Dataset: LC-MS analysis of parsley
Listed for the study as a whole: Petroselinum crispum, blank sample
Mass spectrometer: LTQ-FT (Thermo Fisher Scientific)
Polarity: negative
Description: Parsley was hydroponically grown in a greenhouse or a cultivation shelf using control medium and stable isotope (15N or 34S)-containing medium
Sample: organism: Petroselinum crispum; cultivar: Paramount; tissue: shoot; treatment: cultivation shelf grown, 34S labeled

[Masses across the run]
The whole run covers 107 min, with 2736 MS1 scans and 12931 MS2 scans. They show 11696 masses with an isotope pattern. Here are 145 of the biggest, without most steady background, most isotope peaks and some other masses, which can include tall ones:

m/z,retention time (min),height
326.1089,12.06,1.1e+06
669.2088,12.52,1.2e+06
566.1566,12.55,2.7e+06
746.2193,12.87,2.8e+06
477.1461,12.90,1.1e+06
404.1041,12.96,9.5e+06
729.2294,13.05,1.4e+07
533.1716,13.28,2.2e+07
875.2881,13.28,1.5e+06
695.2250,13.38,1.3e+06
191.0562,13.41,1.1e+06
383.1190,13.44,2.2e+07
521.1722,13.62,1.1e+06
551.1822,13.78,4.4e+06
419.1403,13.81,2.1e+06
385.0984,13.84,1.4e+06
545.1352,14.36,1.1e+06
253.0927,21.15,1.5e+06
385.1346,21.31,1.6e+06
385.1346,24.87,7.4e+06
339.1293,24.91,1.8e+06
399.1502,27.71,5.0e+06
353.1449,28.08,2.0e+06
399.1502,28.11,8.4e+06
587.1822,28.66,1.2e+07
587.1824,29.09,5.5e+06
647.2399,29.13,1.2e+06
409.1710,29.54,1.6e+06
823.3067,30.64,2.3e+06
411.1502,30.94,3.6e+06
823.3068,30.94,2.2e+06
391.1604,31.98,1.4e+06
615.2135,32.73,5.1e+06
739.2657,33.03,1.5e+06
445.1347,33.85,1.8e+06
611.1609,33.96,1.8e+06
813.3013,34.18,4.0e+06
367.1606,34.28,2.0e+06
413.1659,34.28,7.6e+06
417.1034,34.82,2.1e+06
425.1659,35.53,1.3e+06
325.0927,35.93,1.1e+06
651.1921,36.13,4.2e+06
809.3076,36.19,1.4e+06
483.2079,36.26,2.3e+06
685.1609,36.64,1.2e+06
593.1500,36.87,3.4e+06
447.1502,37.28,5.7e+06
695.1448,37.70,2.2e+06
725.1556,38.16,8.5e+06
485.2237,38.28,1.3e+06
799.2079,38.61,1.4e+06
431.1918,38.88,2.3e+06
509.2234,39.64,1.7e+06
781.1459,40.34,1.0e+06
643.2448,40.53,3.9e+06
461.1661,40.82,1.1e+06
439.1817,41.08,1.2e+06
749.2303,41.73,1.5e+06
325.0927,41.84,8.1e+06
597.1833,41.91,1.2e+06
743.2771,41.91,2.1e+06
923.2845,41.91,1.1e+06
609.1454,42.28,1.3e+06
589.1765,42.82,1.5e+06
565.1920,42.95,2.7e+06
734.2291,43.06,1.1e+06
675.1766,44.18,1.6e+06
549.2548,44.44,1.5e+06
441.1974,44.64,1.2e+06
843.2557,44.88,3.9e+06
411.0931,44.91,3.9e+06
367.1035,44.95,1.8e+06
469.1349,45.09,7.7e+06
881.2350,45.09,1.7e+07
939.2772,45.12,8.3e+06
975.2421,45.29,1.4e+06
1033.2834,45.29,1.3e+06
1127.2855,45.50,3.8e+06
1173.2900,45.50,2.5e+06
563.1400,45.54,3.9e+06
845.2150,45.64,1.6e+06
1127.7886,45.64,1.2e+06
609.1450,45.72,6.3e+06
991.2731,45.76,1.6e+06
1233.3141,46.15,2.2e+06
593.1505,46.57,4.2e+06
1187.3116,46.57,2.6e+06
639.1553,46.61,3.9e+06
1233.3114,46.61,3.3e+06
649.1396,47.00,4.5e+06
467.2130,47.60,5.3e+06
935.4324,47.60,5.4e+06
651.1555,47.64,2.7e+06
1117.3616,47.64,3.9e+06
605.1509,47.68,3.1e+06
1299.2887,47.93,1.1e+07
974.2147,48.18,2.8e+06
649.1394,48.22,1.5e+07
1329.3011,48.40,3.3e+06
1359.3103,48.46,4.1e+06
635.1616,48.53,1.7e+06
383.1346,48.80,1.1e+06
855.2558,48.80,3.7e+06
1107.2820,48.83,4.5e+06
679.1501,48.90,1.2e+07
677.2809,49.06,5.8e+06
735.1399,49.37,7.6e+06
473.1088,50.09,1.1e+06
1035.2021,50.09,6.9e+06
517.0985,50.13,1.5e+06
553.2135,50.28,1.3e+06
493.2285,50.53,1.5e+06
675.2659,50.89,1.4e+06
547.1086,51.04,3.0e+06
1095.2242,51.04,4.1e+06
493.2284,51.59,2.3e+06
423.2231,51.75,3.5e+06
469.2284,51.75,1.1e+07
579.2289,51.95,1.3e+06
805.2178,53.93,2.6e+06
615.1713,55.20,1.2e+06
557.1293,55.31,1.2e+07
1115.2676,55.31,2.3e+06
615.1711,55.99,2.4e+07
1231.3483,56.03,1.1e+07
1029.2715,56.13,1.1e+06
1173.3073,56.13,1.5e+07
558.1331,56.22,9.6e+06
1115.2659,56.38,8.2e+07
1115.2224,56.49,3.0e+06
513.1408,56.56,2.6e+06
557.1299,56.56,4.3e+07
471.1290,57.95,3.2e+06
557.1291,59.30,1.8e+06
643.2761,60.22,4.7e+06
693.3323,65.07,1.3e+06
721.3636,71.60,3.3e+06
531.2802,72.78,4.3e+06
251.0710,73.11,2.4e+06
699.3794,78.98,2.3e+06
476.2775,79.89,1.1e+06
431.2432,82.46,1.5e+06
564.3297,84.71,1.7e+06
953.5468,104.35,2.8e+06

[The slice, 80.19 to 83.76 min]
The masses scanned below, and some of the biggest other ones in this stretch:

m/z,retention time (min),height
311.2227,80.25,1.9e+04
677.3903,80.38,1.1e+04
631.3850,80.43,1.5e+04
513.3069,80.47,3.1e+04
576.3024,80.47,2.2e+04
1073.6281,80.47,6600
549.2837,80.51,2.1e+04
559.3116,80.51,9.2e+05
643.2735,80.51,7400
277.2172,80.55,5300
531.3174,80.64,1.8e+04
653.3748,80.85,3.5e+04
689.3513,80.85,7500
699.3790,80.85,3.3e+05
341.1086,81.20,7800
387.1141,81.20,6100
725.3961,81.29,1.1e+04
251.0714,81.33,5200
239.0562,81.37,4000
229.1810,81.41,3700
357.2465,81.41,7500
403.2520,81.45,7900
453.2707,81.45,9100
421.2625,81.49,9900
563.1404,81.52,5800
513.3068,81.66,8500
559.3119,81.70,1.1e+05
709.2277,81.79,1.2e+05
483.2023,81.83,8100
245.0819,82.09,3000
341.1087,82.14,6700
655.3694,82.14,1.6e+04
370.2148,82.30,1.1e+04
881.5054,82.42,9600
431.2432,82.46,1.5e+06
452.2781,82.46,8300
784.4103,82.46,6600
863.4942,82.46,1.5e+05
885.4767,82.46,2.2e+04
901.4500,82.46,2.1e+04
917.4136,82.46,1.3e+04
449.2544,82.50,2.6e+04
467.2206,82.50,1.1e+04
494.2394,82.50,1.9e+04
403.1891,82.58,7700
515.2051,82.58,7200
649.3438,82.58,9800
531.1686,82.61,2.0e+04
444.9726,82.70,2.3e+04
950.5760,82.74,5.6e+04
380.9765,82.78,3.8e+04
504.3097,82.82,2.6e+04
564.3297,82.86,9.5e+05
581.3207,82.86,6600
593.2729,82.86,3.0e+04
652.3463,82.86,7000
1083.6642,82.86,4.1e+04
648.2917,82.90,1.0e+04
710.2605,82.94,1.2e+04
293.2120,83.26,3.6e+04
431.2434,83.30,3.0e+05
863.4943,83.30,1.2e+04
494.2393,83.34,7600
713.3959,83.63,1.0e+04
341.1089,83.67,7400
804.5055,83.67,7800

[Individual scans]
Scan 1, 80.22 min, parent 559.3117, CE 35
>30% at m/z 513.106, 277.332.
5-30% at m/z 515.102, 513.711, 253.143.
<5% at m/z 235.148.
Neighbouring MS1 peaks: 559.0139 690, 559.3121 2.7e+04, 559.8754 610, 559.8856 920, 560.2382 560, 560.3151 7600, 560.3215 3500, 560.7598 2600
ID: Tentative composition C28H47O11-. Much of the strong signal is not assigned to this ion.

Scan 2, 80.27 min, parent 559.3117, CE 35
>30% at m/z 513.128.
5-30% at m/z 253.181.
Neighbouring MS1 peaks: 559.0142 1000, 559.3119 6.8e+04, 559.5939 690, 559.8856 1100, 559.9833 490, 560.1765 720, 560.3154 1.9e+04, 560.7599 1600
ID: Tentative composition C28H47O11-. Much of the strong signal is not assigned to this ion.

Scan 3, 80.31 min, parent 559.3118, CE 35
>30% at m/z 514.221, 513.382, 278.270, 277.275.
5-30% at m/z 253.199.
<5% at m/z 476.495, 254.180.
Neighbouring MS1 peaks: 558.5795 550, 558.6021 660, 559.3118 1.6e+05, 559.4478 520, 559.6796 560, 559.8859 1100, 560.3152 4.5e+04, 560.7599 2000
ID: Tentative composition C28H47O11-. Much of the strong signal is not assigned to this ion.

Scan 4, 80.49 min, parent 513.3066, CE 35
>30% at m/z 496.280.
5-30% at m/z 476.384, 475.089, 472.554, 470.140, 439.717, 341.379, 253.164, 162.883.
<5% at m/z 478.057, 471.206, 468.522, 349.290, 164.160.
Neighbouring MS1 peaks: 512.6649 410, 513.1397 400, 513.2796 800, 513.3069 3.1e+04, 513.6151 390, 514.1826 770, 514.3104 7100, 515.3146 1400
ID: This mass peaks at the same time as that of scan 1, and together they fit one molecule, C27H46O9, as [M+HCOO]- there and [M-H]- here. Without that clue: Losses from the precursor: NH3 to 496.280. Formula candidates: C28H41N4O5- 0.21. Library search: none.

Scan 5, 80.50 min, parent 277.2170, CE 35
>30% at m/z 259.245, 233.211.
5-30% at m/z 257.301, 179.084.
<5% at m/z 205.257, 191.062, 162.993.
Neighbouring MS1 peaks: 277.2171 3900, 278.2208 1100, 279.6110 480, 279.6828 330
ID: Tentative composition C18H29O2-. Much of the strong signal is not assigned to this ion.

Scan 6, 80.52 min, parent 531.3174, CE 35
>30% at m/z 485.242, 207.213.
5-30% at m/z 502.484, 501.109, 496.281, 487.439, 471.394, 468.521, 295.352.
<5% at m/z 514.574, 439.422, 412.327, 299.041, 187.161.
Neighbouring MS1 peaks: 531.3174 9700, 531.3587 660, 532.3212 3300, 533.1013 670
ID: Losses from the precursor: H2O + NH3 to 496.281, C12H20O10 to 207.213. No confident formula. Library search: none.

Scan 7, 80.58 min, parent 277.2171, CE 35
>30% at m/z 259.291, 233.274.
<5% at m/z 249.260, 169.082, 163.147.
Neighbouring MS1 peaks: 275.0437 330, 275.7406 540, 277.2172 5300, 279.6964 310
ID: Tentative composition C18H29O2-. Much of the strong signal is not assigned to this ion.

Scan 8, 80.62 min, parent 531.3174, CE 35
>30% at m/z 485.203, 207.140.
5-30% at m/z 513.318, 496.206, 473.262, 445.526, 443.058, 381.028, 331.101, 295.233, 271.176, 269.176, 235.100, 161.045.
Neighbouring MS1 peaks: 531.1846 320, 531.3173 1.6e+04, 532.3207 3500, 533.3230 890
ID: Tentative composition C27H47O10-. Much of the strong signal is not assigned to this ion.

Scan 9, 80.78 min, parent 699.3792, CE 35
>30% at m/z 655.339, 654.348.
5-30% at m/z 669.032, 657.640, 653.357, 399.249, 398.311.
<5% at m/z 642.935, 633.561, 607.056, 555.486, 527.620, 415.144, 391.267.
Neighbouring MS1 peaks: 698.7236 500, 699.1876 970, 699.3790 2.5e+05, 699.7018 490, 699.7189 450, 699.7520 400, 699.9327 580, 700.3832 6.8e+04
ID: No confident formula. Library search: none.

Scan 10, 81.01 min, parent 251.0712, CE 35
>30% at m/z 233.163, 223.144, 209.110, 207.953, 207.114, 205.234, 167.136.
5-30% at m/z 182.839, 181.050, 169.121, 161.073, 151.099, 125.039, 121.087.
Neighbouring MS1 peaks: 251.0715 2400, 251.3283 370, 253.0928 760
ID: No confident formula. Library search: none.

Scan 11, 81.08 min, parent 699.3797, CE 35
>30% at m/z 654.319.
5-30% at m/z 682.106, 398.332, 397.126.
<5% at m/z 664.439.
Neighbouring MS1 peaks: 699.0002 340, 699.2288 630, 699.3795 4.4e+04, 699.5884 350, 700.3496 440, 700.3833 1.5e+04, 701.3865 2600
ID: Formula candidates: C43H50F3N2O3- 0.80. Under C43H50F3N2O3-: peaks explained: 654.319 C41H43F3NO3-, 397.126 C26H18FO3-. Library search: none.

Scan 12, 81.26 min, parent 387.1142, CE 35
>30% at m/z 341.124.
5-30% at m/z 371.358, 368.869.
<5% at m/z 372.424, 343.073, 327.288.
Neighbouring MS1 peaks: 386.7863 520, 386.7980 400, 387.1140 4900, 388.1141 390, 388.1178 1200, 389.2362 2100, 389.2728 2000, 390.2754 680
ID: Formula candidates: C23H16FN2O3- 0.16. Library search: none.

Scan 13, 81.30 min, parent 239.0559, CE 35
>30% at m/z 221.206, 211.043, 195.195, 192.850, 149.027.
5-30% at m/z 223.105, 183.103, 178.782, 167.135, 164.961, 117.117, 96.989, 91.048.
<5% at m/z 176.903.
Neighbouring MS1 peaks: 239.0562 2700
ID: Tentative composition C11H11O6-. Much of the strong signal is not assigned to this ion.

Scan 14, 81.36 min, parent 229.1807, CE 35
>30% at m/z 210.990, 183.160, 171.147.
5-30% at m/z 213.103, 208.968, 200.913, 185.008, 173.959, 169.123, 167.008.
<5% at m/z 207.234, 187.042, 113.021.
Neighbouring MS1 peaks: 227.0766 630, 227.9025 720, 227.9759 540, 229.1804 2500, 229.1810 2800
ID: Tentative composition C13H25O3-. Much of the strong signal is not assigned to this ion.

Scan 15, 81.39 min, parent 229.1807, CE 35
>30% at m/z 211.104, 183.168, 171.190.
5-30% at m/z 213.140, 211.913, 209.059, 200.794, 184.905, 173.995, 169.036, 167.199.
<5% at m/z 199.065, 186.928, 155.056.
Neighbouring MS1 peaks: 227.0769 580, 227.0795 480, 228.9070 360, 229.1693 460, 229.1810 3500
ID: Tentative composition C13H25O3-. Much of the strong signal is not assigned to this ion.

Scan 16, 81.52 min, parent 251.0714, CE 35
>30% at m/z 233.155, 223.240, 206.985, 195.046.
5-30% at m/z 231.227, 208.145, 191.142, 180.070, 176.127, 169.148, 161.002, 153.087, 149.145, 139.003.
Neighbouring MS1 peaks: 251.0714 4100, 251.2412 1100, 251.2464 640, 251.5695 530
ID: Tentative composition C16H11O3-. Much of the strong signal is not assigned to this ion.

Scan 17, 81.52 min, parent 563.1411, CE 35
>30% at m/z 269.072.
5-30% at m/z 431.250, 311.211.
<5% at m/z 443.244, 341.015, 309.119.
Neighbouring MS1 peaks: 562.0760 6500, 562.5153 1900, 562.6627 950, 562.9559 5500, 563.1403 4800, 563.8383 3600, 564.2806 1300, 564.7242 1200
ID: Formula candidates: C18H33N2O14P2- 0.49. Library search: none. The spectrum may be mixed.

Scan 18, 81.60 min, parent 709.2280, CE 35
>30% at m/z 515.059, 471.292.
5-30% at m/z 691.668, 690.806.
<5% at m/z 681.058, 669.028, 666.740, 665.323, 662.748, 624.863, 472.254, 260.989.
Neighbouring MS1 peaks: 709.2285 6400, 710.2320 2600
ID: Formula candidates: C33H42O15P- 0.25. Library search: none.

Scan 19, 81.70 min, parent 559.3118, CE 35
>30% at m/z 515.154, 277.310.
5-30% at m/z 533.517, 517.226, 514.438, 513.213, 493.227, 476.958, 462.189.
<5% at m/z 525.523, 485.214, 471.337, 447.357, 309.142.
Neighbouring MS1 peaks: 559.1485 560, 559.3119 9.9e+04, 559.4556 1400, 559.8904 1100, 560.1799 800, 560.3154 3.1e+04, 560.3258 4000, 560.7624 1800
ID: Tentative composition C28H47O11-. Much of the strong signal is not assigned to this ion.

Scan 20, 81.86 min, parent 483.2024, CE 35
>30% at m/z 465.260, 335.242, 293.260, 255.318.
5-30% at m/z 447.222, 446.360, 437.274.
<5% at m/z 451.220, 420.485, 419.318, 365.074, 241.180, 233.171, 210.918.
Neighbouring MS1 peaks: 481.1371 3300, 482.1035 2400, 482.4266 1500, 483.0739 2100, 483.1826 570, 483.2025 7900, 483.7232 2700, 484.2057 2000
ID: Tentative composition C27H31O8-. Much of the strong signal is not assigned to this ion.

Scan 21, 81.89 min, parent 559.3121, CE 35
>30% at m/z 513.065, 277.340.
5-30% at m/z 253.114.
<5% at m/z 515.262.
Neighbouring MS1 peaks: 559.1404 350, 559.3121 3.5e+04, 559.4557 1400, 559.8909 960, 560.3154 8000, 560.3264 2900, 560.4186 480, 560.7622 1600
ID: Tentative composition C28H47O11-. Much of the strong signal is not assigned to this ion.

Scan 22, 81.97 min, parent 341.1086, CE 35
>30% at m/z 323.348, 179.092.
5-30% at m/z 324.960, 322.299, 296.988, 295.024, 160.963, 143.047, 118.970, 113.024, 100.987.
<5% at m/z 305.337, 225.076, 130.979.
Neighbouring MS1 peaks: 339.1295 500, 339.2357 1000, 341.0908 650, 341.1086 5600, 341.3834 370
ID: Tentative composition C12H21O11-. Much of the strong signal is not assigned to this ion.

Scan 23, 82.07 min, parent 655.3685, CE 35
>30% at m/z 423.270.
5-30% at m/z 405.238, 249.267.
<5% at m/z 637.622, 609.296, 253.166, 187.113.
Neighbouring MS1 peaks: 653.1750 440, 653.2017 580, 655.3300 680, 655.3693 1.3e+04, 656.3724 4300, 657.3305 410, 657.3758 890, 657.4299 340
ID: Formula candidates: C28H56N4O11P- 0.40. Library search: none.

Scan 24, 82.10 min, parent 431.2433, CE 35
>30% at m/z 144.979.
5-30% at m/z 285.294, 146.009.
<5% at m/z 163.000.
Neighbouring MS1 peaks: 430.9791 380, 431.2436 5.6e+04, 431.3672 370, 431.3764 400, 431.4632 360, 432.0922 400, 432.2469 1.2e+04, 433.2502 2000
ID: Formula candidates: C25H35O6- 0.52. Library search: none.

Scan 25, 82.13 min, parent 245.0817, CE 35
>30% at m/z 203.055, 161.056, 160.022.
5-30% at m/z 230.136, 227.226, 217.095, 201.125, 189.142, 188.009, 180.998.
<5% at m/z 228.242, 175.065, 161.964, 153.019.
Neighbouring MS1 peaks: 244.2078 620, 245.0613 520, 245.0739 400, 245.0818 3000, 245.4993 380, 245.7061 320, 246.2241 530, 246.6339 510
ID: Tentative composition C14H13O4-. Much of the strong signal is not assigned to this ion.

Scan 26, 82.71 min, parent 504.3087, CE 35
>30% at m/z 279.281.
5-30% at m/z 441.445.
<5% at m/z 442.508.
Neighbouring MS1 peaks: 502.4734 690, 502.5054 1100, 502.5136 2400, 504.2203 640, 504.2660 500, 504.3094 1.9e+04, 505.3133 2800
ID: Formula candidates: C28H46N3OS2- 0.21. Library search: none.

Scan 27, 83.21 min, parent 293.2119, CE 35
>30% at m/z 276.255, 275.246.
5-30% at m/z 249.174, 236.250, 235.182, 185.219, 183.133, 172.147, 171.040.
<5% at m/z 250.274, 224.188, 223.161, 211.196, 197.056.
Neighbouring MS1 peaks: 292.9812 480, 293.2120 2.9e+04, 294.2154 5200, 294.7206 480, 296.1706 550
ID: Tentative composition C18H29O3-. Much of the strong signal is not assigned to this ion.

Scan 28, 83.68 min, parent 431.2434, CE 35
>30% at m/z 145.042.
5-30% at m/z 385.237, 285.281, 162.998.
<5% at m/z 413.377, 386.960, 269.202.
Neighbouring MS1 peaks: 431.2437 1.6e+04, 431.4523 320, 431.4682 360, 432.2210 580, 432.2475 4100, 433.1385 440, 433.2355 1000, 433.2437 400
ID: Tentative composition C25H35O6-. Much of the strong signal is not assigned to this ion.

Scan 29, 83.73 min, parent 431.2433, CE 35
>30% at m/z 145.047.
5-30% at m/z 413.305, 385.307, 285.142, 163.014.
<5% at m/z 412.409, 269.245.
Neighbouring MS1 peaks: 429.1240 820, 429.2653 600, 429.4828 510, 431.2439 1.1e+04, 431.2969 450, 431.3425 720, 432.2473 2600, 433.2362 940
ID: Tentative composition C25H35O6-. Much of the strong signal is not assigned to this ion.

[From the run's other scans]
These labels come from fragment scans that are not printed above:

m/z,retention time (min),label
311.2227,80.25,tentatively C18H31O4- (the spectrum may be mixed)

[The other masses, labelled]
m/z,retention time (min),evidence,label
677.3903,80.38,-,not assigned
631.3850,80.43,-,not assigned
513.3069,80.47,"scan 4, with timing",probably [M-H]- of the molecule that gives 559.3116 (tentatively C27H46O9)
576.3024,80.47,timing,probably [M+NO3]- of the molecule that gives 559.3116 (tentatively C27H46O9)
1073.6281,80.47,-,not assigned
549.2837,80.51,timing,probably [M+Cl]- of the molecule that gives 559.3116 (tentatively C27H46O9)
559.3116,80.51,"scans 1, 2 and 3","tentatively C28H47O11- (the spectrum may be mixed), which with 513.3069, 549.2837 and 576.3024 fits [M+HCOO]- of C27H46O9"
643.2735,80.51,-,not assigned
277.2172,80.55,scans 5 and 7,tentatively C18H29O2- (the spectrum may be mixed)
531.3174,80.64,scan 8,tentatively C27H47O10- (the spectrum may be mixed)
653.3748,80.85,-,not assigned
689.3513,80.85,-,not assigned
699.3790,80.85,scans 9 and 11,not assigned
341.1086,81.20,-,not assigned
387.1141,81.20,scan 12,not assigned
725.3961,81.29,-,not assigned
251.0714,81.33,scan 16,tentatively C16H11O3- (the spectrum may be mixed)
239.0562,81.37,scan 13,tentatively C11H11O6- (the spectrum may be mixed)
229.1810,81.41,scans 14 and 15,tentatively C13H25O3- (the spectrum may be mixed)
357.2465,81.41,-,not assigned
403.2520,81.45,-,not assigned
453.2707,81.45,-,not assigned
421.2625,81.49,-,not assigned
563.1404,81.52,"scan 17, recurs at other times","not assigned (perhaps background, or a peak's tail)"
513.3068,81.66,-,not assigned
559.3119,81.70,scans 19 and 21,tentatively C28H47O11- (the spectrum may be mixed)
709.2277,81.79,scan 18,not assigned
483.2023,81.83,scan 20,tentatively C27H31O8- (the spectrum may be mixed)
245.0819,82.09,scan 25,tentatively C14H13O4- (the spectrum may be mixed)
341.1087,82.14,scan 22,tentatively C12H21O11- (the spectrum may be mixed)
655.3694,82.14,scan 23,not assigned
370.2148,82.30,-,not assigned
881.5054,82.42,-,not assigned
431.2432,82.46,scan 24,not assigned
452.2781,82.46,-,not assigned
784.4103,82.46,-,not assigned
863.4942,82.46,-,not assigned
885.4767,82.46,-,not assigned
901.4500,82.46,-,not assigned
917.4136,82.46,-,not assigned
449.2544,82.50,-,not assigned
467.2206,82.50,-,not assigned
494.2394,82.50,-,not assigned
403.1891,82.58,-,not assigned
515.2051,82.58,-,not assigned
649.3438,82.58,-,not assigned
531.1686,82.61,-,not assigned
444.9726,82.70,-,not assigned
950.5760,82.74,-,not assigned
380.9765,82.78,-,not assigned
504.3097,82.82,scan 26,not assigned
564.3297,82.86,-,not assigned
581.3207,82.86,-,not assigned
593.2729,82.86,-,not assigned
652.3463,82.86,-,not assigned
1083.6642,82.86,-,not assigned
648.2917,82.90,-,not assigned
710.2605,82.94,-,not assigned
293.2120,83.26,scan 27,tentatively C18H29O3- (the spectrum may be mixed)
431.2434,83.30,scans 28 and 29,"tentatively C25H35O6- (the spectrum may be mixed), which with 494.2393 and 863.4943 fits [M-H]- of C25H36O6"
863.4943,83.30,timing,probably [2M-H]- of the molecule that gives 431.2434 (tentatively C25H36O6)
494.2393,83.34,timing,probably [M+NO3]- of the molecule that gives 431.2434 (tentatively C25H36O6)
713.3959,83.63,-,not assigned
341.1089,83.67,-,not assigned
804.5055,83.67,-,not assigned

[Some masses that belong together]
- At 80.51 min, 4 masses probably come from one molecule, C27H46O9: 559.3116 [M+HCOO]-, 513.3069 [M-H]-, 549.2837 [M+Cl]- and 576.3024 [M+NO3]-.
- At 83.30 min, 3 masses probably come from one molecule, C25H36O6: 431.2434 [M-H]-, 494.2393 [M+NO3]- and 863.4943 [2M-H]-.